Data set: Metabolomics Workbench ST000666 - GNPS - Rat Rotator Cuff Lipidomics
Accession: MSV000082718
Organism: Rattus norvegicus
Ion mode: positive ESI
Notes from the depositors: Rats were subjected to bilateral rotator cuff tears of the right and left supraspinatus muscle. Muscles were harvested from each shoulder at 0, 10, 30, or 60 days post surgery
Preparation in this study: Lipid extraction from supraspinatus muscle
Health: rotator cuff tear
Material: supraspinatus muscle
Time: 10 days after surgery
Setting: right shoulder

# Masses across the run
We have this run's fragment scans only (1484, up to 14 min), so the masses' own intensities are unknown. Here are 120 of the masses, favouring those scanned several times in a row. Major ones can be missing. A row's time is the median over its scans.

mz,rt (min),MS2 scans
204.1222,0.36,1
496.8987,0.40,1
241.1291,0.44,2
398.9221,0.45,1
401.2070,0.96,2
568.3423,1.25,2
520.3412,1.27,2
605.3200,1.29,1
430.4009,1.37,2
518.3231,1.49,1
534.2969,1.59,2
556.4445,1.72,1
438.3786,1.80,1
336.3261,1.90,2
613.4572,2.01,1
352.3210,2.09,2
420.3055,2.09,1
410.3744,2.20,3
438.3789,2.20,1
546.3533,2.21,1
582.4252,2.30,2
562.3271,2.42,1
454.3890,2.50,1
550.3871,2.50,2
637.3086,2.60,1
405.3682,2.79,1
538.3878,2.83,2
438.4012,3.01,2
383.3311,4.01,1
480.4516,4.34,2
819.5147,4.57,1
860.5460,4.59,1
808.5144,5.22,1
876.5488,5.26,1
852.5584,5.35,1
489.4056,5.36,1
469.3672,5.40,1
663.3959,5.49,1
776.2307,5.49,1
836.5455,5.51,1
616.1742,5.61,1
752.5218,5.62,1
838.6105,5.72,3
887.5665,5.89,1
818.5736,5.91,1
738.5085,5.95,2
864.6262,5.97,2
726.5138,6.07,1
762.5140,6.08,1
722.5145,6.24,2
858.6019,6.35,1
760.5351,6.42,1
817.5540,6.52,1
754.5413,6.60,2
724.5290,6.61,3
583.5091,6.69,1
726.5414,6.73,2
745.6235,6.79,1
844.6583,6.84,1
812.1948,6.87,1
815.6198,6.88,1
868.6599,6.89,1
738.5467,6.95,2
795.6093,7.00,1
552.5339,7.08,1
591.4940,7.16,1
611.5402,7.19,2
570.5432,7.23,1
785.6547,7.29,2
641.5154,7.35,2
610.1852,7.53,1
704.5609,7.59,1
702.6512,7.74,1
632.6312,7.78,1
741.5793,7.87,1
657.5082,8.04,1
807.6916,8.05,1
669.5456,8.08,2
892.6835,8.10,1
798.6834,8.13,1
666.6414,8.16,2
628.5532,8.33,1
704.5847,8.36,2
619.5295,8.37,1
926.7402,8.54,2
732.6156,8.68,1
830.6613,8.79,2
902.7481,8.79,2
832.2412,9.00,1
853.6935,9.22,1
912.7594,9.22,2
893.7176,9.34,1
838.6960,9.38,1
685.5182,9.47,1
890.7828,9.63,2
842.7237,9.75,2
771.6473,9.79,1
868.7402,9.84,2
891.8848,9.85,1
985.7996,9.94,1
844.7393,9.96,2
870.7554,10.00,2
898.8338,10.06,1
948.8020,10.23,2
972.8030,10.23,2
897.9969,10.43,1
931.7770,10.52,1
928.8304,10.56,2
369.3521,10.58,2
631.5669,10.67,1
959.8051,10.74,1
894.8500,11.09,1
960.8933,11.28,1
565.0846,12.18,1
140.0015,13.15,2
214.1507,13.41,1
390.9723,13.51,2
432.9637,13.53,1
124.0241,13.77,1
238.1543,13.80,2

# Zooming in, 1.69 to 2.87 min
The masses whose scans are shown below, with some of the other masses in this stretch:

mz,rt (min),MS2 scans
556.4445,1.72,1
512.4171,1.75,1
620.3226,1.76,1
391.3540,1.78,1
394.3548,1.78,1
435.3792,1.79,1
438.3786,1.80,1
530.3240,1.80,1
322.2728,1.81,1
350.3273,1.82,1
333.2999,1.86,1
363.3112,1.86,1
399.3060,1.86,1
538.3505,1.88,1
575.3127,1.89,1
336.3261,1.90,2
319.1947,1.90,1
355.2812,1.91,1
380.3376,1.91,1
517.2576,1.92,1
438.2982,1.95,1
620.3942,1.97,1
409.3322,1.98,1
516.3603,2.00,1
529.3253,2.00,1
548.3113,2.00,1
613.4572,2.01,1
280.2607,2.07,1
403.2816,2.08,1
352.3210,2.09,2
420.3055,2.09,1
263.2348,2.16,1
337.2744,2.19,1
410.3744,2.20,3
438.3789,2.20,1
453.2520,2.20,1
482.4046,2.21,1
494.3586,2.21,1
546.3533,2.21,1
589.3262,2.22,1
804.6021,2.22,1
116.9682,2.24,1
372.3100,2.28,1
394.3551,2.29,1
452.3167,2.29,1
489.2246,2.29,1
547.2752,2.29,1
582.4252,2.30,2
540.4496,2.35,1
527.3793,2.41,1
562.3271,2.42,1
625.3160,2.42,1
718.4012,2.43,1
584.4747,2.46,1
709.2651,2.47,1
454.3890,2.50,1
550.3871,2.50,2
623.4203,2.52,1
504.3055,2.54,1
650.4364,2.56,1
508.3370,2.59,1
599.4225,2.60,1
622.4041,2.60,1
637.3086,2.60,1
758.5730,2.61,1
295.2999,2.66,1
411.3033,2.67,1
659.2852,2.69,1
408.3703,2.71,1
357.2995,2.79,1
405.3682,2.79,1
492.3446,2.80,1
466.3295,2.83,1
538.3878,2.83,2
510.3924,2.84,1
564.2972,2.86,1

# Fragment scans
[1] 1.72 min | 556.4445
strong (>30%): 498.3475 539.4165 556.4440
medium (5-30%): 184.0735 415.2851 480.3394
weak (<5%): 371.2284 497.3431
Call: Assigned ions: 539.4165 C28H59O9+, 371.2284 C16H35O9+. The ion is C28H62NO9+.

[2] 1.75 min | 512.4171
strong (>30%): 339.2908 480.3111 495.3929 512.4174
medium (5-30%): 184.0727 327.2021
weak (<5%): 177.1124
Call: Precursor loses NH3 to 495.3929. The ion is C26H58NO8+. A better scan would help confirm this.

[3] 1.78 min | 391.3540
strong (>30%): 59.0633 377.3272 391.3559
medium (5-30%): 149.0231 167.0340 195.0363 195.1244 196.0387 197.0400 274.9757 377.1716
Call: Ion formula probably C21H47N2O4+. Another ion of the same compound would help confirm this. Some main peaks are unassigned, so the spectrum may be mixed.

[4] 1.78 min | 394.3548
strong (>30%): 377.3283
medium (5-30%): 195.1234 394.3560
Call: Assigned product ions: 377.3283 C21H45O5+, 195.1234 C8H19O5+. Likely formula C21H44O5 ([M+NH4]+, ion C21H48NO5+). Likely class: Organooxygen compounds.
Candidates for C21H44O5 [M+NH4]+, with the chance of each:
  2-[2-[2-(2-tridecoxyethoxy)ethoxy]ethoxy]ethanol, CCCCCCCCCCCCCOCCOCCOCCOCCO: 0.26
  2-[2-[2-[2-(11-methyldodecoxy)ethoxy]ethoxy]ethoxy]ethanol, CC(C)CCCCCCCCCCOCCOCCOCCOCCO: 0.03
  other: 0.71

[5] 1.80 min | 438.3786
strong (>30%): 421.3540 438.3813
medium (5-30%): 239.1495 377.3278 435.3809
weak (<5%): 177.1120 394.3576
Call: Assigned ions: 421.3540 C23H49O6+, 377.3278 C21H45O5+, 239.1495 C10H23O6+. Likely formula C23H48O6 ([M+NH4]+, ion C23H52NO6+). Likely class: Organooxygen compounds.

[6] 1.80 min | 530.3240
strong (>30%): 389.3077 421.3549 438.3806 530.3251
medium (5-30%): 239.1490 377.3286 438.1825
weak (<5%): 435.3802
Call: LPE 22:4, C27H48NO7P, [M+H]+; lysophosphatidylethanolamine by its class-specific fragments.

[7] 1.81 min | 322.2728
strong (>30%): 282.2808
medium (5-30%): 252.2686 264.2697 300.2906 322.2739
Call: Ion formula probably C20H36NO2+. A better scan would help confirm this.

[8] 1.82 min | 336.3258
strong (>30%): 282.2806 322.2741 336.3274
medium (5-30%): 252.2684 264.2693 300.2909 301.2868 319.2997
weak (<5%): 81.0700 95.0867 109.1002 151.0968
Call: Precursor loses NH3 to 319.2997. Assigned ions: 319.2997 C22H39O+, 282.2806 C18H36NO+, 264.2693 C18H34N+, 252.2684 C17H34N+. Likely formula C22H41NO ([M+H]+, ion C22H42NO+).
Candidates for C22H41NO [M+H]+, with the chance of each:
  N-cyclobutyloctadec-9-enamide, CCCCCCCCC=CCCCCCCCC(=O)NC1CCC1: 0.23
  N-but-3-enyloctadec-9-enamide, C=CCCNC(=O)CCCCCCCC=CCCCCCCCC: 0.04
  other: 0.73

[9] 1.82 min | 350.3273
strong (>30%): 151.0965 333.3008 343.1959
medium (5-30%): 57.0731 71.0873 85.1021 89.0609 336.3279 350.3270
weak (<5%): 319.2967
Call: Precursor loses NH3 to 333.3008. Fragment formulas: 333.3008 C19H41O4+, 151.0965 C6H15O4+, 85.1021 C6H13+. Likely formula C19H40O4 ([M+NH4]+, ion C19H44NO4+). Likely class: Organooxygen compounds.
Candidates for C19H40O4 [M+NH4]+, with the chance of each:
  2-[2-(2-tridecoxyethoxy)ethoxy]ethanol, CCCCCCCCCCCCCOCCOCCOCCO: 0.17
  2-[2-[2-(11-methyldodecoxy)ethoxy]ethoxy]ethanol, CC(C)CCCCCCCCCCOCCOCCOCCO: 0.05
  other: 0.78

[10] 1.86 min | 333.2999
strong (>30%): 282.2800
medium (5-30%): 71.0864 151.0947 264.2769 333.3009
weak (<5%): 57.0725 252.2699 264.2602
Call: Appears at about the same time as scan 9, and the two masses fit one molecule, C19H40O4, as [M+NH4]+ there and [M+H]+ here. The ion is then C19H41O4+.

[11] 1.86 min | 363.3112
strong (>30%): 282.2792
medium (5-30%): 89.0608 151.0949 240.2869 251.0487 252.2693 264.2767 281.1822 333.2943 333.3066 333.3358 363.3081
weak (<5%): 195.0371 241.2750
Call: Ion formula probably C20H43O5+. Another ion of the same compound would help confirm this.

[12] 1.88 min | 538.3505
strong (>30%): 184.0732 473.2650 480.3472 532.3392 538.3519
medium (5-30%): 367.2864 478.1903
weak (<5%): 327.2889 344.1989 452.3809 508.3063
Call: Peaks explained: 480.3472 C24H51NO6P+, 367.2864 C22H39O4+, 184.0732 C5H15NO4P+. Tentatively the lipid PC 18:0 (C26H52NO8P, [M+H]+).

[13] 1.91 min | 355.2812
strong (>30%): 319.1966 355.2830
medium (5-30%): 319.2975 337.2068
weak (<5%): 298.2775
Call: Ion formula probably C19H40NaO4+. Another ion of the same compound would help confirm this.

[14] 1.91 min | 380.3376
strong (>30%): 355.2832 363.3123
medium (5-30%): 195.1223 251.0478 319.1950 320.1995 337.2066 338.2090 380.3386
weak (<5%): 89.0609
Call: Precursor loses NH3 to 363.3123. Assigned product ions: 363.3123 C20H43O5+, 195.1223 C8H19O5+. Ion formula probably C20H46NO5+. Some main peaks are unassigned, so the spectrum may be mixed.

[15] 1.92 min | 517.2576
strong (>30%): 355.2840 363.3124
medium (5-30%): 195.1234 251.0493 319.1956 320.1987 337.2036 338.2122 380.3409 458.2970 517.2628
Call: Tentative formulas, best first: C24H41N2O8S+ 0.09. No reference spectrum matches.

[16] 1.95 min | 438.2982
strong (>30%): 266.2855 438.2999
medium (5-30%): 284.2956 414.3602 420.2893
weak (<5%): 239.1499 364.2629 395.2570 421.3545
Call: [M+H]+ of C21H44NO6P. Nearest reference: LPE O-16:1; the fit is partial. Class: ether lysophosphatidylethanolamine.

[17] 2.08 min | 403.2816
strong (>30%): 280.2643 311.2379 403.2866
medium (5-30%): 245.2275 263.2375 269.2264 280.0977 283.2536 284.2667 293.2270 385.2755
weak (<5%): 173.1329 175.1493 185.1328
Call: Small ions: 173.1329 C13H17+. No formula scored well. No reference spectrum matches.

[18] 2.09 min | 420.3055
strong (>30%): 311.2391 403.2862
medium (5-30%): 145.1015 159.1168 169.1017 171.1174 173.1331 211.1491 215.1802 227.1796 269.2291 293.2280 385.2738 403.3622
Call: Small ions: 173.1331 C13H17+, 171.1174 C13H15+, 169.1017 C13H13+, 159.1168 C12H15+, 145.1015 C11H13+. No formula scored well. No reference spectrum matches.

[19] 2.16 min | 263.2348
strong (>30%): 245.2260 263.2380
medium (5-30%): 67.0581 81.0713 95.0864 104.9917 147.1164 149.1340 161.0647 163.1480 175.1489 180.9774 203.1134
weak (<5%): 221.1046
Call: Small ions: 163.1480 C12H19+. No formula scored well. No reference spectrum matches.

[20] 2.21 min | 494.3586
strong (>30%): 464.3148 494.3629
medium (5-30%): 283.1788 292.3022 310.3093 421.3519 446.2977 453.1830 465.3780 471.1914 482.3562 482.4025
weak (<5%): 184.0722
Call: Ion formula probably C25H53NO6P+. May be an in-source fragment.

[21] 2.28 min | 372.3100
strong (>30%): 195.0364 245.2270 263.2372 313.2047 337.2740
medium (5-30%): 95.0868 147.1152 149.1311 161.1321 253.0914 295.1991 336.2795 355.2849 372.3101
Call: Precursor loses NH3 to 355.2849, H2O + NH3 to 337.2740. The ion is C21H42NO4+.

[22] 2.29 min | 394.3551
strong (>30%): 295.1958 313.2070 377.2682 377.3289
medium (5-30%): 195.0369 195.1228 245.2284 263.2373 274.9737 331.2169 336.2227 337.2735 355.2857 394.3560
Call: Precursor loses NH3 to 377.3289. No formula scored well. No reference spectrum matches.

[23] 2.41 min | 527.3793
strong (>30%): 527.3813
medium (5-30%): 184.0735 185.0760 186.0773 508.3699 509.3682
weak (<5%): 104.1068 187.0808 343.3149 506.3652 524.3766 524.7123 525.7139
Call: Precursor loses H2O to 509.3682. Small ions: 104.1068 C5H14NO+. No formula scored well. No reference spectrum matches.

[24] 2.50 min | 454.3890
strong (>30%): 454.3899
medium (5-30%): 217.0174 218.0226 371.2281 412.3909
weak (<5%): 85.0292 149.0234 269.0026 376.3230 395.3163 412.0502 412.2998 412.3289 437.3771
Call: Precursor loses C3H9N to 395.3163. Small ions: 85.0292 C4H5O2+. No formula scored well. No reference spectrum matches.

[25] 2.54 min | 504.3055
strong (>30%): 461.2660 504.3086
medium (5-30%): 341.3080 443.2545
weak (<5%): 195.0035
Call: Peaks explained: 461.2660 C21H43NaO7P+, 443.2545 C21H41NaO6P+. [M+Na]+ of LPE 18:0, C23H48NO7P; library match, given at the level the spectrum supports. Class: lysophosphatidylethanolamine.

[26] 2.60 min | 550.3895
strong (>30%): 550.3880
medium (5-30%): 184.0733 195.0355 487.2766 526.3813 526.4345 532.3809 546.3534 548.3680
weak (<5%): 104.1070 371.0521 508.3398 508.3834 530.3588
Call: Assigned ions: 508.3398 C25H51NO7P+, 184.0733 C5H15NO4P+. [M+H]+ of LPC 20:1, C28H56NO7P (rule-based lipid annotation).

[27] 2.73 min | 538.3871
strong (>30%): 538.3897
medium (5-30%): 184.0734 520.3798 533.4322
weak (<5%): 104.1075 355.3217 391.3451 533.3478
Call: Fragments: 520.3798 C27H55NO6P+, 184.0734 C5H15NO4P+, 104.1075 C5H14NO+. Level 3: LPC 19:0 | C27H56NO7P | [M+H]+.

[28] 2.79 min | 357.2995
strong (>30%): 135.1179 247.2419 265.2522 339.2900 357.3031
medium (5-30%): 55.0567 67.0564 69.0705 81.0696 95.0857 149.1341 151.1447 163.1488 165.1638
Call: Neutral losses: H2O (water) to 339.2900. MG 18:1, C21H40O4, [M+H]+ (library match). Class: monoacylglycerol.

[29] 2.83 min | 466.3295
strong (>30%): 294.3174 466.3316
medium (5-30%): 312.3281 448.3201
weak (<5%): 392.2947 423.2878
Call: Fragments: 312.3281 C20H42NO+, 294.3174 C20H40N+. Likely formula C23H48NO6P ([M+H]+, ion C23H49NO6P+). Likely class: Glycerophospholipids.

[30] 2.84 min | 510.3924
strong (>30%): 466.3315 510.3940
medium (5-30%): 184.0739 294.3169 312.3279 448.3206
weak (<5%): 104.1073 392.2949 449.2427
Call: Assigned product ions: 466.3315 C23H49NO6P+, 448.3206 C23H47NO5P+, 312.3279 C20H42NO+, 294.3169 C20H40N+, 184.0739 C5H15NO4P+, 104.1073 C5H14NO+. The ion is C26H57NO6P+. Likely class: Glycerophospholipids.

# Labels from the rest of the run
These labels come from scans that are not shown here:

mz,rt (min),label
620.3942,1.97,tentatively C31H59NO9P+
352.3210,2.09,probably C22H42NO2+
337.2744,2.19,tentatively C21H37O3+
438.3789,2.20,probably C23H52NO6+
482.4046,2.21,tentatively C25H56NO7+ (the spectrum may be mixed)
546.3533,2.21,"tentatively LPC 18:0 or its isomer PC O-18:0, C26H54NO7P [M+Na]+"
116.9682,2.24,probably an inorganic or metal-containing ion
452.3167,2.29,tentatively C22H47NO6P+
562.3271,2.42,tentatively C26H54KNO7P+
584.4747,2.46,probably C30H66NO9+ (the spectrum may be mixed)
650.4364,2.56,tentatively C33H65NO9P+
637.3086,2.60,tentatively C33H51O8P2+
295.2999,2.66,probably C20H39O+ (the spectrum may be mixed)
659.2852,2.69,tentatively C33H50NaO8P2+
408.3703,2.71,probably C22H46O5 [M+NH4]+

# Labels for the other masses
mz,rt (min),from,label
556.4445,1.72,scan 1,probably C28H62NO9+
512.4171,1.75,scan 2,probably C26H58NO8+
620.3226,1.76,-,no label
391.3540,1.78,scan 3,tentatively C21H47N2O4+ (the spectrum may be mixed)
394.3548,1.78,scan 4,probably C21H44O5 [M+NH4]+
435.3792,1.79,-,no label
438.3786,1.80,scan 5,probably C23H48O6 [M+NH4]+
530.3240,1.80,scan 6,"LPE 22:4, C27H48NO7P [M+H]+"
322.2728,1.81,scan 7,tentatively C20H36NO2+
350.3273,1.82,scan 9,probably C19H40O4 [M+NH4]+
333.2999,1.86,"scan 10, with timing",probably [M+H]+ of the molecule that gives 350.3273 (C19H40O4)
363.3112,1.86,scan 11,tentatively C20H43O5+
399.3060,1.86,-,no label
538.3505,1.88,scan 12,"tentatively PC 18:0, C26H52NO8P [M+H]+"
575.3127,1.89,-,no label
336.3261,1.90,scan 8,probably C22H41NO [M+H]+
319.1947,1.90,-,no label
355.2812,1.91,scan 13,tentatively C19H40NaO4+
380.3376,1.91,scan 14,tentatively C20H46NO5+ (the spectrum may be mixed)
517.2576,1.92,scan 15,no label
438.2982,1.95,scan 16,"tentatively LPE O-16:1 or an isomer, C21H44NO6P [M+H]+"
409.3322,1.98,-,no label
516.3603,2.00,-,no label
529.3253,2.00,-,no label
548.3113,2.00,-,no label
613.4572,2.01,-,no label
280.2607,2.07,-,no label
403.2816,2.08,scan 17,no label
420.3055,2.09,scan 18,no label
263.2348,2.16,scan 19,no label
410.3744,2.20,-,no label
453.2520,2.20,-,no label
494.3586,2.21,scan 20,tentatively C25H53NO6P+
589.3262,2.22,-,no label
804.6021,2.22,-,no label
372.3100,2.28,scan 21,probably C21H42NO4+
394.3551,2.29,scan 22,no label
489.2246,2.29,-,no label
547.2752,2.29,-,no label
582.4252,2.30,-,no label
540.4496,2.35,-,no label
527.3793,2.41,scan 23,no label
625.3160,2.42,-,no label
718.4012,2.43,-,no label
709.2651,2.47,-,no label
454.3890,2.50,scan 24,no label
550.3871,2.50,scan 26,"LPC 20:1, C28H56NO7P [M+H]+"
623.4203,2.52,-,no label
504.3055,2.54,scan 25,"putatively LPE 18:0, C23H48NO7P [M+Na]+"
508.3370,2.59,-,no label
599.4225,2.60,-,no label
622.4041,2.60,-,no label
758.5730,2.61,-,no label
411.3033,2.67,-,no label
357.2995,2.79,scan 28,"putatively MG 18:1, C21H40O4 [M+H]+"
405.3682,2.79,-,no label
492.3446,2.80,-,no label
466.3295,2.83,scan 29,probably C23H48NO6P [M+H]+
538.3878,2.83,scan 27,"LPC 19:0, C27H56NO7P [M+H]+"
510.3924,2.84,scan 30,C26H57NO6P+
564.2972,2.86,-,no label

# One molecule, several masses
- At 1.82 min, 2 masses probably come from one molecule, C19H40O4: 350.3273 [M+NH4]+ and 333.2999 [M+H]+.